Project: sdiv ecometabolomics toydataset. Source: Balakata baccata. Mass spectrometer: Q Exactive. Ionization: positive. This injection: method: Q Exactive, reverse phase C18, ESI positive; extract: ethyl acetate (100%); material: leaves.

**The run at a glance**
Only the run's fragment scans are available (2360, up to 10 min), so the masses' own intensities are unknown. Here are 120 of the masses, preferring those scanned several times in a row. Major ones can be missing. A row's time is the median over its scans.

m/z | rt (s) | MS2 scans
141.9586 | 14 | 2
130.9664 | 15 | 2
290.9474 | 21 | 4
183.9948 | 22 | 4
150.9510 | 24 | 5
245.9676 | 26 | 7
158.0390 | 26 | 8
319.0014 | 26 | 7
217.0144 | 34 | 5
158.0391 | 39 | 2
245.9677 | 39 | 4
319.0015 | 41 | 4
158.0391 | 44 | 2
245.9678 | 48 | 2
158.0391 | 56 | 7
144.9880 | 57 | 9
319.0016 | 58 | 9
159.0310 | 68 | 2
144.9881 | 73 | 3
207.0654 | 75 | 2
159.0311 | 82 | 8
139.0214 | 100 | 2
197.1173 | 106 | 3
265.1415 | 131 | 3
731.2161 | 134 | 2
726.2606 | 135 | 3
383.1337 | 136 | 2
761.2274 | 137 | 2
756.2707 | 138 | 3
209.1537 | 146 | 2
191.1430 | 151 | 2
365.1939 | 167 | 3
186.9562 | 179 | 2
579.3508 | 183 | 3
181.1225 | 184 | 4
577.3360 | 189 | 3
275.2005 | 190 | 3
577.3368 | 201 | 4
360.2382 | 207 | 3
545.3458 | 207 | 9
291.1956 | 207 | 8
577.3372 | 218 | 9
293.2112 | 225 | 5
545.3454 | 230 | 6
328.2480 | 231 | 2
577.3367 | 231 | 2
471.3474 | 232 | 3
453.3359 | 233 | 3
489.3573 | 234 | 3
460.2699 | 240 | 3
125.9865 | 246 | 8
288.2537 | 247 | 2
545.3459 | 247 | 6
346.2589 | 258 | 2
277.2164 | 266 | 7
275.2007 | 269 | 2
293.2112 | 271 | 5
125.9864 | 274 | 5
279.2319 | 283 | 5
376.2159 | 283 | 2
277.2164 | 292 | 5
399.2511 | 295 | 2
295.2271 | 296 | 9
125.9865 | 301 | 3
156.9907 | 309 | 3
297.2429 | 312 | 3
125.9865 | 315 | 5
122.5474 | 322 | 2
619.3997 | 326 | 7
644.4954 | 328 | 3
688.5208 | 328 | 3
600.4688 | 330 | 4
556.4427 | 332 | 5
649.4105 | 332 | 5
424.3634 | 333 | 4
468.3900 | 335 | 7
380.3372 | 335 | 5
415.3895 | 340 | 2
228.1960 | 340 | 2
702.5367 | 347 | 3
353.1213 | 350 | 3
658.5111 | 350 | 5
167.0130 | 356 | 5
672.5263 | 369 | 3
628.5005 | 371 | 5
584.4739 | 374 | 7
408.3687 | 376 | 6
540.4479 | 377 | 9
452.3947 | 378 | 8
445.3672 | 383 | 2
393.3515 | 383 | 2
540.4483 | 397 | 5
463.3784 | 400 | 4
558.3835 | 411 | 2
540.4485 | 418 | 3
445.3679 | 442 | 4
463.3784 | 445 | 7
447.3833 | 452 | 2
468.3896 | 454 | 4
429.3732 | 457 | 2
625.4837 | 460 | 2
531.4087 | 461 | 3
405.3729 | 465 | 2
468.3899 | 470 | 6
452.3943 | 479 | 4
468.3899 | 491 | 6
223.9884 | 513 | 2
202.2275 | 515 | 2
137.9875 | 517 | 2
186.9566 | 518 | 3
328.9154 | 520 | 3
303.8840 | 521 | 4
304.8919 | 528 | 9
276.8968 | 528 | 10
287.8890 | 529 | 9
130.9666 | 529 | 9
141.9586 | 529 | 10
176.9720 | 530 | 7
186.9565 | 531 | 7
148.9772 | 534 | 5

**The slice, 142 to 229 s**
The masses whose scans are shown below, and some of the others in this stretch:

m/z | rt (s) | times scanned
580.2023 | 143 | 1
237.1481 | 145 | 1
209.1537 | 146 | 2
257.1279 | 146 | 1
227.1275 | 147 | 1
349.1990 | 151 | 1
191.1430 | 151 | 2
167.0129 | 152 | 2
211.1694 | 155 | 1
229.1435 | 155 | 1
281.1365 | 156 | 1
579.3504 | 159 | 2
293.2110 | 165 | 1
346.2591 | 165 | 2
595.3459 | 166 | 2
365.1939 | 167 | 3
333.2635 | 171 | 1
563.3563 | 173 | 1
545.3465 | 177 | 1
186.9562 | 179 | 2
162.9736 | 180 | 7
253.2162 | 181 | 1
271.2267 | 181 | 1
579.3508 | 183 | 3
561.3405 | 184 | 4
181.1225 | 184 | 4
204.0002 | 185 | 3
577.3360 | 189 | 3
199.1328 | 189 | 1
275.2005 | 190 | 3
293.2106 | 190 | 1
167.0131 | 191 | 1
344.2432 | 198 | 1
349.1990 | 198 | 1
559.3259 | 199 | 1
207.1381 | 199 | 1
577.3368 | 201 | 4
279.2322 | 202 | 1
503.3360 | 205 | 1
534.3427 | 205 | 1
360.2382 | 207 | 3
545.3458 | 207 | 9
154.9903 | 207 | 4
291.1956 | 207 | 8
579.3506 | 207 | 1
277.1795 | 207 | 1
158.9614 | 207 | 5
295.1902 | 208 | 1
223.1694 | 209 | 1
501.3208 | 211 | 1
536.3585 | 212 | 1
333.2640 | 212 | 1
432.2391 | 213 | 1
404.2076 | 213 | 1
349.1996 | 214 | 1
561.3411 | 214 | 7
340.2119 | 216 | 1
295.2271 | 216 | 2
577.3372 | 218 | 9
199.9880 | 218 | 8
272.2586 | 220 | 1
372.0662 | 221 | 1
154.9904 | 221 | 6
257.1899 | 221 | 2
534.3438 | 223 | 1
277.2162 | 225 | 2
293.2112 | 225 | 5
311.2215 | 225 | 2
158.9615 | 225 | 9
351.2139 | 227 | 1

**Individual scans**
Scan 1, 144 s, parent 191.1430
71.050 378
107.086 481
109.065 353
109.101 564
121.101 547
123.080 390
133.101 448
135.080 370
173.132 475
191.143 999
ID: Composition C13H19O+; not identified further.
Peak formulas, by exact mass: 191.143: C13H19O+ (precursor); 173.132: C13H17+ (H2O lost); 135.080: C9H11O+ (C4H8 lost); 133.101: C10H13+ (C3H6O lost); 123.080: C8H11O+ (C5H8 lost); 121.101: C9H13+ (C4H6O lost); 109.101: C8H13+ (C5H6O lost); 109.065: C7H9O+ (C6H10 lost); 107.086: C8H11+ (C5H8O lost); 71.050: C4H7O+ (C9H12 lost)

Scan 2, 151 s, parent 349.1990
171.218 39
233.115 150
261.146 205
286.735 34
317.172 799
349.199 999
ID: Likely formula C18H30O5 ([M+Na]+, ion C18H30NaO5+).
Peak formulas, by exact mass: 349.199: C18H30NaO5+ (precursor); 317.172: C17H26NaO4+ (CH4O lost); 261.146: C14H22NaO3+ (C4H8O2 lost); 233.115: C12H18NaO3+ (C6H12O2 lost)

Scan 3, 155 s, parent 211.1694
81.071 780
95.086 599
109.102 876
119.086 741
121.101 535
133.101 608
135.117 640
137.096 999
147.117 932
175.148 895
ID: Likely formula C13H22O2 ([M+H]+, ion C13H23O2+).
Peak formulas, by exact mass: 175.148: C13H19+ (2 H2O lost); 147.117: C11H15+; 137.096: C9H13O+ (C4H10O lost); 135.117: C10H15+ (C3H8O2 lost); 133.101: C10H13+; 121.101: C9H13+ (C4H10O2 lost); 109.102: C8H13+ (C5H10O2 lost); 95.086: C7H11+ (C6H12O2 lost); 81.071: C6H9+ (C7H14O2 lost)

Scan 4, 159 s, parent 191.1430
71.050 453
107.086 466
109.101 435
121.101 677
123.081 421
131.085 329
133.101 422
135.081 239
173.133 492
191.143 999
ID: Composition C13H19O+; not identified further.
Peak formulas, by exact mass: 191.143: C13H19O+ (precursor); 173.133: C13H17+ (H2O lost); 135.081: C9H11O+ (C4H8 lost); 133.101: C10H13+ (C3H6O lost); 131.085: C10H11+ (C3H8O lost); 123.081: C8H11O+ (C5H8 lost); 121.101: C9H13+ (C4H6O lost); 109.101: C8H13+ (C5H6O lost); 107.086: C8H11+ (C5H8O lost); 71.050: C4H7O+ (C9H12 lost)
Ranked candidates for C13H18O [M+H]+: 4-(2,6,6-trimethylcyclohex-2-en-1-ylidene)but-3-en-2-one, CC(=O)C=C=C1C(C)=CCCC1(C)C, p=25%; 4-(6,6-dimethyl-2-bicyclo[3.1.1]hept-2-enyl)but-3-en-2-one, CC(=O)C=CC1=CCC2CC1C2(C)C, p=7%; 6,10-dimethylundeca-3,5,7,9-tetraen-2-one, CC(=O)C=CC=C(C)C=CC=C(C)C, p=4%; CC(=O)C=CC1=C(C)CC2C1C2(C)C, p=4%; something else, p=60%

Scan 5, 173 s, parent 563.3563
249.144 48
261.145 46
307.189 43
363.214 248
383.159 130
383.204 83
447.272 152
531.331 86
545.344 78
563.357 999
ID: Best ion formula, uncertain: C30H52NaO8+.
Peak formulas, by exact mass: 563.357: C30H52NaO8+ (precursor); 545.344: C30H50NaO7+ (H2O lost); 531.331: C29H48NaO7+ (CH4O lost); 447.272: C24H40NaO6+ (C6H12O2 lost); 383.204: C18H32NaO7+ (C12H20O lost); 363.214: C19H32NaO5+; 307.189: C16H28NaO4+

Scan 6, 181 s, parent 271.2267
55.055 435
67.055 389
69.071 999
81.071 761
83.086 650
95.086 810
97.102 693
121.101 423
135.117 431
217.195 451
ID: Composition C16H31O3+; not identified further. Class: Fatty Acyls.
Peak formulas, by exact mass: 217.195: C16H25+ (3 H2O lost); 135.117: C10H15+; 121.101: C9H13+; 97.102: C7H13+ (C9H18O3 lost); 95.086: C7H11+ (C9H20O3 lost); 83.086: C6H11+ (C10H20O3 lost); 81.071: C6H9+ (C10H22O3 lost); 69.071: C5H9+; 67.055: C5H7+; 55.055: C4H7+

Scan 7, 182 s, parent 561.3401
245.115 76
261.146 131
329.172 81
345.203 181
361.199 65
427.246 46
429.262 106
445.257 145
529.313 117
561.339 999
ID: Best ion formula, uncertain: C30H50NaO8+.
Peak formulas, by exact mass: 561.339: C30H50NaO8+ (precursor); 529.313: C29H46NaO7+ (CH4O lost); 445.257: C24H38NaO6+ (C6H12O2 lost); 429.262: C24H38NaO5+ (C6H12O3 lost); 427.246: C24H36NaO5+ (C6H14O3 lost); 361.199: C19H30NaO5+; 345.203: C19H30NaO4+; 329.172: C18H26NaO4+; 261.146: C14H22NaO3+; 245.115: C13H18NaO3+

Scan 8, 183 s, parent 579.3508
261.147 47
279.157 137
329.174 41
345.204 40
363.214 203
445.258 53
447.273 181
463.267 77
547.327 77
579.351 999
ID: Best ion formula, uncertain: C30H52NaO9+. This ion alone may not settle the call.
Peak formulas, by exact mass: 579.351: C30H52NaO9+ (precursor); 547.327: C29H48NaO8+ (CH4O lost); 463.267: C24H40NaO7+ (C6H12O2 lost); 447.273: C24H40NaO6+ (C6H12O3 lost); 445.258: C24H38NaO6+ (C6H14O3 lost); 363.214: C19H32NaO5+; 345.204: C19H30NaO4+; 329.174: C18H26NaO4+; 279.157: C14H24NaO4+; 261.147: C14H22NaO3+

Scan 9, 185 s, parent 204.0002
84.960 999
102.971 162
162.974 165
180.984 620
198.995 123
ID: Likely inorganic or metal-containing ion.

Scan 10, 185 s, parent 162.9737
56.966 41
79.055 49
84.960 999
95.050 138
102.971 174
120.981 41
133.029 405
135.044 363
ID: Reads as calcium adduct ion (CaC3H7O3S+).

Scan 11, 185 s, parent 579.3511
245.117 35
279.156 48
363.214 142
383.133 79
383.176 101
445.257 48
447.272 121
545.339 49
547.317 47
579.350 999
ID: Best ion formula, uncertain: C30H52NaO9+. This ion alone may not settle the call.
Peak formulas, by exact mass: 579.350: C30H52NaO9+ (precursor); 447.272: C24H40NaO6+ (C6H12O3 lost); 445.257: C24H38NaO6+ (C6H14O3 lost); 383.133: C16H24NaO9+ (C14H28 lost); 363.214: C19H32NaO5+; 279.156: C14H24NaO4+; 245.117: C15H17O3+

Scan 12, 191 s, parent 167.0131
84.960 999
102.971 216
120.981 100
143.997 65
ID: Likely inorganic or metal-containing ion.

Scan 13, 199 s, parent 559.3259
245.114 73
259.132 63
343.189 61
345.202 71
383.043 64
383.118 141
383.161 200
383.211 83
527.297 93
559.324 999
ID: Best ion formula, uncertain: C30H48NaO8+. This ion alone may not settle the call.

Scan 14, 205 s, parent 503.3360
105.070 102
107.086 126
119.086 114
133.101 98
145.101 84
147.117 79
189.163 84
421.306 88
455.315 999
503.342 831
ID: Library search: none. Candidate ion formulas, none certain: C30H47O6+, score 0.61; C28H48NaO6+, score 0.09. If C30H47O6+: fragments: 455.315 C29H43O4+, 189.163 C14H21+, 147.117 C11H15+, 145.101 C11H13+, 133.101 C10H13+, 119.086 C9H11+, 107.086 C8H11+, 105.070 C8H9+.

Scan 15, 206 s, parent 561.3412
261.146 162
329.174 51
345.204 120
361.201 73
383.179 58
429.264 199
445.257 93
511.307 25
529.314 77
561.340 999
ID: Best ion formula, uncertain: C30H50NaO8+.
Peak formulas, by exact mass: 561.340: C30H50NaO8+ (precursor); 529.314: C29H46NaO7+ (CH4O lost); 445.257: C24H38NaO6+ (C6H12O2 lost); 429.264: C24H38NaO5+ (C6H12O3 lost); 345.204: C19H30NaO4+; 329.174: C18H26NaO4+; 261.146: C14H22NaO3+

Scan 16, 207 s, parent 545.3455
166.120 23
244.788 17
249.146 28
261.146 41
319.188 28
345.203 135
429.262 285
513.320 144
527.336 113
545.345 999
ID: Likely formula C30H50O7 ([M+Na]+, ion C30H50NaO7+).
Peak formulas, by exact mass: 545.345: C30H50NaO7+ (precursor); 527.336: C30H48NaO6+ (H2O lost); 513.320: C29H46NaO6+ (CH4O lost); 429.262: C24H38NaO5+ (C6H12O2 lost); 345.203: C19H30NaO4+; 319.188: C17H28NaO4+; 261.146: C14H22NaO3+; 249.146: C13H22NaO3+
Ranked candidates for C30H50O7 [M+Na]+: CC1(CCC(O)C(C)(C)O)C=CCC(C)(C2CCC3OC(C4(C)CCC(O)C(C)(C)O4)=CCC3(C)O2)O1, p=10%; something else, p=90%

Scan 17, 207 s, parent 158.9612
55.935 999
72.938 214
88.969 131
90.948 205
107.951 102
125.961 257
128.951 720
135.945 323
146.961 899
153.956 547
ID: Likely inorganic or metal-containing ion.

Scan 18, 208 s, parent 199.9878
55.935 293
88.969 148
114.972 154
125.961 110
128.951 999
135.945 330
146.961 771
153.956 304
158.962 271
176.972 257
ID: Likely inorganic or metal-containing ion.

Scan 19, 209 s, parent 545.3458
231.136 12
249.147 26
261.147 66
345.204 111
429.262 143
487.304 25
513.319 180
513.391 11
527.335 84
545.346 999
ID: Likely formula C30H50O7 ([M+Na]+, ion C30H50NaO7+).
Peak formulas, by exact mass: 545.346: C30H50NaO7+ (precursor); 527.335: C30H48NaO6+ (H2O lost); 513.319: C29H46NaO6+ (CH4O lost); 429.262: C24H38NaO5+ (C6H12O2 lost); 345.204: C19H30NaO4+; 261.147: C14H22NaO3+; 249.147: C13H22NaO3+; 231.136: C13H20NaO2+

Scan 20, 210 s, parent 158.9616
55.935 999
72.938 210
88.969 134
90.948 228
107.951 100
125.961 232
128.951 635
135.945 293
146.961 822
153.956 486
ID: Likely salt cluster ion.

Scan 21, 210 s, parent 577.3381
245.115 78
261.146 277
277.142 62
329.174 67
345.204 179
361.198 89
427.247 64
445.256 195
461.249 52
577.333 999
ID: Likely formula C30H50O9 ([M+Na]+, ion C30H50NaO9+).
Peak formulas, by exact mass: 577.333: C30H50NaO9+ (precursor); 445.256: C24H38NaO6+ (C6H12O3 lost); 427.247: C24H36NaO5+ (C6H14O4 lost); 361.198: C19H30NaO5+; 345.204: C19H30NaO4+; 329.174: C18H26NaO4+; 277.142: C14H22NaO4+; 261.146: C14H22NaO3+; 245.115: C13H18NaO3+

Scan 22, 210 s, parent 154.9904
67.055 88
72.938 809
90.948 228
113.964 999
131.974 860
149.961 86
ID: Likely inorganic or metal-containing ion.

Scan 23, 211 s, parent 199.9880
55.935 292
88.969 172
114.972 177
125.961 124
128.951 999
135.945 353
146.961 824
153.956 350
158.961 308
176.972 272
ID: Likely inorganic or metal-containing ion.

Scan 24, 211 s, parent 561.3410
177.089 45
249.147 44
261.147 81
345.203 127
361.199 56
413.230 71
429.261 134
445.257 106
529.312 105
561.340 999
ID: Best ion formula, uncertain: C30H50NaO8+.
Peak formulas, by exact mass: 561.340: C30H50NaO8+ (precursor); 529.312: C29H46NaO7+ (CH4O lost); 445.257: C24H38NaO6+ (C6H12O2 lost); 429.261: C24H38NaO5+ (C6H12O3 lost); 413.230: C23H34NaO5+ (C7H16O3 lost); 361.199: C19H30NaO5+; 345.203: C19H30NaO4+; 261.147: C14H22NaO3+; 249.147: C13H22NaO3+; 177.089: C9H14NaO2+

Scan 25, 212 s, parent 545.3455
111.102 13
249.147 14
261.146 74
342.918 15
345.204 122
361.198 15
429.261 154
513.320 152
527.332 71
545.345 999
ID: Likely formula C30H50O7 ([M+Na]+, ion C30H50NaO7+).
Peak formulas, by exact mass: 545.345: C30H50NaO7+ (precursor); 513.320: C29H46NaO6+ (CH4O lost); 429.261: C24H38NaO5+ (C6H12O2 lost); 361.198: C19H30NaO5+ (C11H20O2 lost); 345.204: C19H30NaO4+; 261.146: C14H22NaO3+; 249.147: C13H22NaO3+
Ranked candidates for C30H50O7 [M+Na]+: CC1(CCC(O)C(C)(C)O)C=CCC(C)(C2CCC3OC(C4(C)CCC(O)C(C)(C)O4)=CCC3(C)O2)O1, p=10%; something else, p=90%

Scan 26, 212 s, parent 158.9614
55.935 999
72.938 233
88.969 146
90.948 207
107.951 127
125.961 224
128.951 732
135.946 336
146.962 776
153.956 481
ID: Likely salt cluster ion.

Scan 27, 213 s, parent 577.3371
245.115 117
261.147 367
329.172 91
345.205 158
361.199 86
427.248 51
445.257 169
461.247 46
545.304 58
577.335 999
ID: Likely formula C30H50O9 ([M+Na]+, ion C30H50NaO9+).
Peak formulas, by exact mass: 577.335: C30H50NaO9+ (precursor); 445.257: C24H38NaO6+ (C6H12O3 lost); 427.248: C24H36NaO5+ (C6H14O4 lost); 361.199: C19H30NaO5+; 329.172: C18H26NaO4+; 261.147: C14H22NaO3+; 245.115: C13H18NaO3+

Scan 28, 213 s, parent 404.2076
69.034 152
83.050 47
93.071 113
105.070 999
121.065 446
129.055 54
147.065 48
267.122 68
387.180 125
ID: Likely formula C22H26O6 ([M+NH4]+, ion C22H30NO6+).
Peak formulas, by exact mass: 387.180: C22H27O6+ (NH3 lost); 267.122: C14H19O5+ (C8H11NO lost); 147.065: C6H11O4+; 129.055: C6H9O3+; 121.065: C8H9O+; 105.070: C8H9+; 93.071: C7H9+; 83.050: C5H7O+; 69.034: C4H5O+
Ranked candidates for C22H26O6 [M+NH4]+: Cc1ccc(C2OC3COC(c4ccc(C)cc4)OC3C(C(O)CO)O2)cc1, p=47%; Cc1ccc(C2OCC(C(O)C(O)C3COC(c4ccc(C)cc4)O3)O2)cc1, p=9%; Cc1ccccc1C1OC2COC(c3ccccc3C)OC2C(C(O)CO)O1, p=4%; Cc1ccc(C2OCC(C3OC(c4ccc(C)cc4)OC3C(O)CO)O2)cc1, p=3%; something else, p=37%

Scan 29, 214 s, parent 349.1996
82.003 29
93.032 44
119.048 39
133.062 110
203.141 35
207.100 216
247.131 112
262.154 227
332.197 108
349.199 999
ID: Likely formula C18H30O5 ([M+Na]+, ion C18H30NaO5+).
Peak formulas, by exact mass: 349.199: C18H30NaO5+ (precursor); 332.197: C18H29NaO4+•; 247.131: C13H20NaO3+ (C5H10O2 lost); 207.100: C10H16NaO3+ (C8H14O2 lost); 203.141: C12H20NaO+ (C6H10O4 lost); 133.062: C7H10NaO+; 119.048: C6H8NaO+; 93.032: C4H6NaO+

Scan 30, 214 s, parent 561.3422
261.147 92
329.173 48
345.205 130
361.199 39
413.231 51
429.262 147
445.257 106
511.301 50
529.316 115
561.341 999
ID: Best ion formula, uncertain: C30H50NaO8+.
Peak formulas, by exact mass: 561.341: C30H50NaO8+ (precursor); 529.316: C29H46NaO7+ (CH4O lost); 445.257: C24H38NaO6+ (C6H12O2 lost); 429.262: C24H38NaO5+ (C6H12O3 lost); 413.231: C23H34NaO5+ (C7H16O3 lost); 361.199: C19H30NaO5+; 329.173: C18H26NaO4+; 261.147: C14H22NaO3+

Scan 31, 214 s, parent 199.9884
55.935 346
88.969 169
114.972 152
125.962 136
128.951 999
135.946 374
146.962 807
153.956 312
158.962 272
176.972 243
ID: Likely inorganic or metal-containing ion.

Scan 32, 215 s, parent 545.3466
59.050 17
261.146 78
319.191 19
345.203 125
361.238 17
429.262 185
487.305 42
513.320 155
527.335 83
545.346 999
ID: Composition C32H49O7+; not identified further. This scan alone may not settle the call.

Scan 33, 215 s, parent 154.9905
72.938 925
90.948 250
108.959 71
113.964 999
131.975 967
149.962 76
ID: Likely inorganic or metal-containing ion.

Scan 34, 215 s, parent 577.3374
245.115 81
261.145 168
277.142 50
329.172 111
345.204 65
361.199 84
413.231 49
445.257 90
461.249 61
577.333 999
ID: Likely formula C30H50O9 ([M+Na]+, ion C30H50NaO9+).
Peak formulas, by exact mass: 577.333: C30H50NaO9+ (precursor); 445.257: C24H38NaO6+ (C6H12O3 lost); 413.231: C23H34NaO5+ (C7H16O4 lost); 361.199: C19H30NaO5+; 345.204: C19H30NaO4+; 329.172: C18H26NaO4+; 277.142: C14H22NaO4+; 261.145: C14H22NaO3+; 245.115: C13H18NaO3+

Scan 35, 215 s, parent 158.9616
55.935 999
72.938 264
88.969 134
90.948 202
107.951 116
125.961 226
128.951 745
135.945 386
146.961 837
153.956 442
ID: Likely salt cluster ion.

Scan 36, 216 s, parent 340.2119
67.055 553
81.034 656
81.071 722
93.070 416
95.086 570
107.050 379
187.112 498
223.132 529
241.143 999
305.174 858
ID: Likely formula C18H26O5 ([M+NH4]+, ion C18H30NO5+).
Peak formulas, by exact mass: 305.174: C18H25O4+ (H2O + NH3 lost); 241.143: C13H21O4+ (C5H9NO lost); 223.132: C13H19O3+ (C5H11NO2 lost); 187.112: C13H15O+; 107.050: C7H7O+; 95.086: C7H11+; 93.070: C7H9+; 81.071: C6H9+; 81.034: C5H5O+; 67.055: C5H7+

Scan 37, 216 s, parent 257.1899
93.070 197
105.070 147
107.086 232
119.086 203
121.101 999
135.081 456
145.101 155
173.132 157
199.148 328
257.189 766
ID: Composition C18H25O+; not identified further. Class: Prenol lipids.
Peak formulas, by exact mass: 257.189: C18H25O+ (precursor); 199.148: C15H19+ (C3H6O lost); 173.132: C13H17+ (C5H8O lost); 145.101: C11H13+ (C7H12O lost); 135.081: C9H11O+ (C9H14 lost); 121.101: C9H13+ (C9H12O lost); 119.086: C9H11+ (C9H14O lost); 107.086: C8H11+ (C10H14O lost); 105.070: C8H9+ (C10H16O lost); 93.070: C7H9+ (C11H16O lost)

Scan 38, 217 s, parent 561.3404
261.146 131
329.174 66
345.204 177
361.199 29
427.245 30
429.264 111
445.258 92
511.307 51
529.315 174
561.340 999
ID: Best ion formula, uncertain: C30H50NaO8+.
Peak formulas, by exact mass: 561.340: C30H50NaO8+ (precursor); 529.315: C29H46NaO7+ (CH4O lost); 445.258: C24H38NaO6+ (C6H12O2 lost); 429.264: C24H38NaO5+ (C6H12O3 lost); 427.245: C24H36NaO5+ (C6H14O3 lost); 361.199: C19H30NaO5+; 345.204: C19H30NaO4+; 329.174: C18H26NaO4+; 261.146: C14H22NaO3+

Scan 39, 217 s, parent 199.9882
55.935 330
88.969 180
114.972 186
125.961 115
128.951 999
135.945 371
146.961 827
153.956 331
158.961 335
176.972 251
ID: Likely inorganic or metal-containing ion.

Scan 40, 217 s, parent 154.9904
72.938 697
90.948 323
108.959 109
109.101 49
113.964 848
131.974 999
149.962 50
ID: Likely inorganic or metal-containing ion.

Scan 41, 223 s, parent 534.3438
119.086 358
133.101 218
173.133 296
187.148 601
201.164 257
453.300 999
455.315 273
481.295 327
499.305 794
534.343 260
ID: Likely formula C30H44O7 ([M+NH4]+, ion C30H48NO7+).
Peak formulas, by exact mass: 534.343: C30H48NO7+ (precursor); 499.305: C30H43O6+ (H2O + NH3 lost); 481.295: C30H41O5+ (2 H2O + NH3 lost); 455.315: C29H43O4+ (CH5NO3 lost); 453.300: C29H41O4+; 201.164: C15H21+; 187.148: C14H19+; 173.133: C13H17+; 133.101: C10H13+; 119.086: C9H11+

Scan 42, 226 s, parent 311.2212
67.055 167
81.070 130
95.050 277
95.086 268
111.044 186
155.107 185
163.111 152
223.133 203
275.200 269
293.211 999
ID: Composition C18H31O4+; not identified further.
Peak formulas, by exact mass: 293.211: C18H29O3+ (H2O lost); 275.200: C18H27O2+ (2 H2O lost); 223.133: C13H19O3+ (C5H12O lost); 163.111: C11H15O+ (C7H16O3 lost); 155.107: C9H15O2+ (C9H16O2 lost); 111.044: C6H7O2+; 95.086: C7H11+; 95.050: C6H7O+; 81.070: C6H9+; 67.055: C5H7+

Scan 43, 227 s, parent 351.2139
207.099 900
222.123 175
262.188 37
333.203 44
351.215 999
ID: Likely formula C18H32O5 ([M+Na]+, ion C18H32NaO5+).
Peak formulas, by exact mass: 351.215: C18H32NaO5+ (precursor); 333.203: C18H30NaO4+ (H2O lost); 207.099: C10H16NaO3+ (C8H16O2 lost)

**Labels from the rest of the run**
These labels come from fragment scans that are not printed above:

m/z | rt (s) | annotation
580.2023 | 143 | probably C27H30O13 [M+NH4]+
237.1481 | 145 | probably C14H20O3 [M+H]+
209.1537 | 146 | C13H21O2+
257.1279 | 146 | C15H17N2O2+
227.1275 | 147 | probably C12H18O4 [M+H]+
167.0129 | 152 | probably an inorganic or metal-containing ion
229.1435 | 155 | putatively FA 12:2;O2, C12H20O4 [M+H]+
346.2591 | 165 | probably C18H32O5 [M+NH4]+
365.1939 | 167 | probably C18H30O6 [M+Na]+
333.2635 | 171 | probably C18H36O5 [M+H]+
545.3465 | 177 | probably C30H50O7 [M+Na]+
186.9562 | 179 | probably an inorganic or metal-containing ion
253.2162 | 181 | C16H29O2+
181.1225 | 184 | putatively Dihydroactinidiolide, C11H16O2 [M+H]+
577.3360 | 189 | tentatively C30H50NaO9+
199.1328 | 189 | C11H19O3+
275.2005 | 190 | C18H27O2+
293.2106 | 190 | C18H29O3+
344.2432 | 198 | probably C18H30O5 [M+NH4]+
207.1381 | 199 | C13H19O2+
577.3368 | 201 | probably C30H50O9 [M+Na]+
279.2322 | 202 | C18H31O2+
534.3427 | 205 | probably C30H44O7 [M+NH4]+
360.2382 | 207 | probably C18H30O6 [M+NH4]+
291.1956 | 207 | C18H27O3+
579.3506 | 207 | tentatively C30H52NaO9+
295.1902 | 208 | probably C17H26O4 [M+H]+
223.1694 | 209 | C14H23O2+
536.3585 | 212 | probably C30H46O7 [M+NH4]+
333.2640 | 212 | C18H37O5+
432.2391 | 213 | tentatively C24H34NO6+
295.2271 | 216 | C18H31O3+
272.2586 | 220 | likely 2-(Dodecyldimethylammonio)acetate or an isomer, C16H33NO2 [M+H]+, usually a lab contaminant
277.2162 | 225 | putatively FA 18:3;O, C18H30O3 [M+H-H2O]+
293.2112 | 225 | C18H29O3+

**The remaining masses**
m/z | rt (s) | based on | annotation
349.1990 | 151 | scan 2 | probably C18H30O5 [M+Na]+
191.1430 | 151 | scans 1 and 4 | C13H19O+
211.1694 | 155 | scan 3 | probably C13H22O2 [M+H]+
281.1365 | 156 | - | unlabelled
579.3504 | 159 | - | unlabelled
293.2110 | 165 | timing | probably [M+H-2H2O]+ of the molecule that gives 346.2591 (C18H32O5)
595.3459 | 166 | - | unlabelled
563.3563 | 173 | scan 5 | tentatively C30H52NaO8+
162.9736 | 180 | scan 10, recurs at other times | probably a calcium adduct ion (perhaps background, or a peak's tail)
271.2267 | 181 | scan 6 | C16H31O3+
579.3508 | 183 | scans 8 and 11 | tentatively C30H52NaO9+
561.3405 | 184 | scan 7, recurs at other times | tentatively C30H50NaO8+ (perhaps background, or a peak's tail)
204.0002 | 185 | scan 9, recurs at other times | probably an inorganic or metal-containing ion (perhaps background, or a peak's tail)
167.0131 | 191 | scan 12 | probably an inorganic or metal-containing ion
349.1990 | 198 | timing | probably [M+Na]+ of the molecule that gives 344.2432 (C18H30O5)
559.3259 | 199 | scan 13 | tentatively C30H48NaO8+
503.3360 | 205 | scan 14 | unlabelled
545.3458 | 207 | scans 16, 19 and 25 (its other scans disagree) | probably C30H50O7 [M+Na]+
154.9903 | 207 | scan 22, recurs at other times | probably an inorganic or metal-containing ion (perhaps background, or a peak's tail)
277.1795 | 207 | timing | probably [M+H-H2O]+ of the molecule that gives 295.1902 (C17H26O4)
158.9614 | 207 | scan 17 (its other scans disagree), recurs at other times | probably an inorganic or metal-containing ion (perhaps background, or a peak's tail)
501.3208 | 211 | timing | probably [M+H-H2O]+ of the molecule that gives 536.3585 (C30H46O7)
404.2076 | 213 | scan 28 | probably C22H26O6 [M+NH4]+
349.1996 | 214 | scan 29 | probably C18H30O5 [M+Na]+
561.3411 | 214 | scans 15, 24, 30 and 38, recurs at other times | tentatively C30H50NaO8+ (perhaps background, or a peak's tail)
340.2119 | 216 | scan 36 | probably C18H26O5 [M+NH4]+
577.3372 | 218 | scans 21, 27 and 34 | probably C30H50O9 [M+Na]+
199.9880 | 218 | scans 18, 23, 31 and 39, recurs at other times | probably an inorganic or metal-containing ion (perhaps background, or a peak's tail)
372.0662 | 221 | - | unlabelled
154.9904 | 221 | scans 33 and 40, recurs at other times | probably an inorganic or metal-containing ion (perhaps background, or a peak's tail)
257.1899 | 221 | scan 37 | C18H25O+
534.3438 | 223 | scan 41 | probably C30H44O7 [M+NH4]+
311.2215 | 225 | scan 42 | C18H31O4+
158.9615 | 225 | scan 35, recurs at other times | probably a salt cluster ion (perhaps background, or a peak's tail)
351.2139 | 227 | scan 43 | probably C18H32O5 [M+Na]+

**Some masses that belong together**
- At 165 s, 2 masses probably come from one molecule, C18H32O5: 346.2591 [M+NH4]+ and 293.2110 [M+H-2H2O]+.
- At 198 s, 2 masses probably come from one molecule, C18H30O5: 344.2432 [M+NH4]+ and 349.1990 [M+Na]+.
- At 208 s, 2 masses probably come from one molecule, C17H26O4: 295.1902 [M+H]+ and 277.1795 [M+H-H2O]+.
- At 212 s, 2 masses probably come from one molecule, C30H46O7: 536.3585 [M+NH4]+ and 501.3208 [M+H-H2O]+.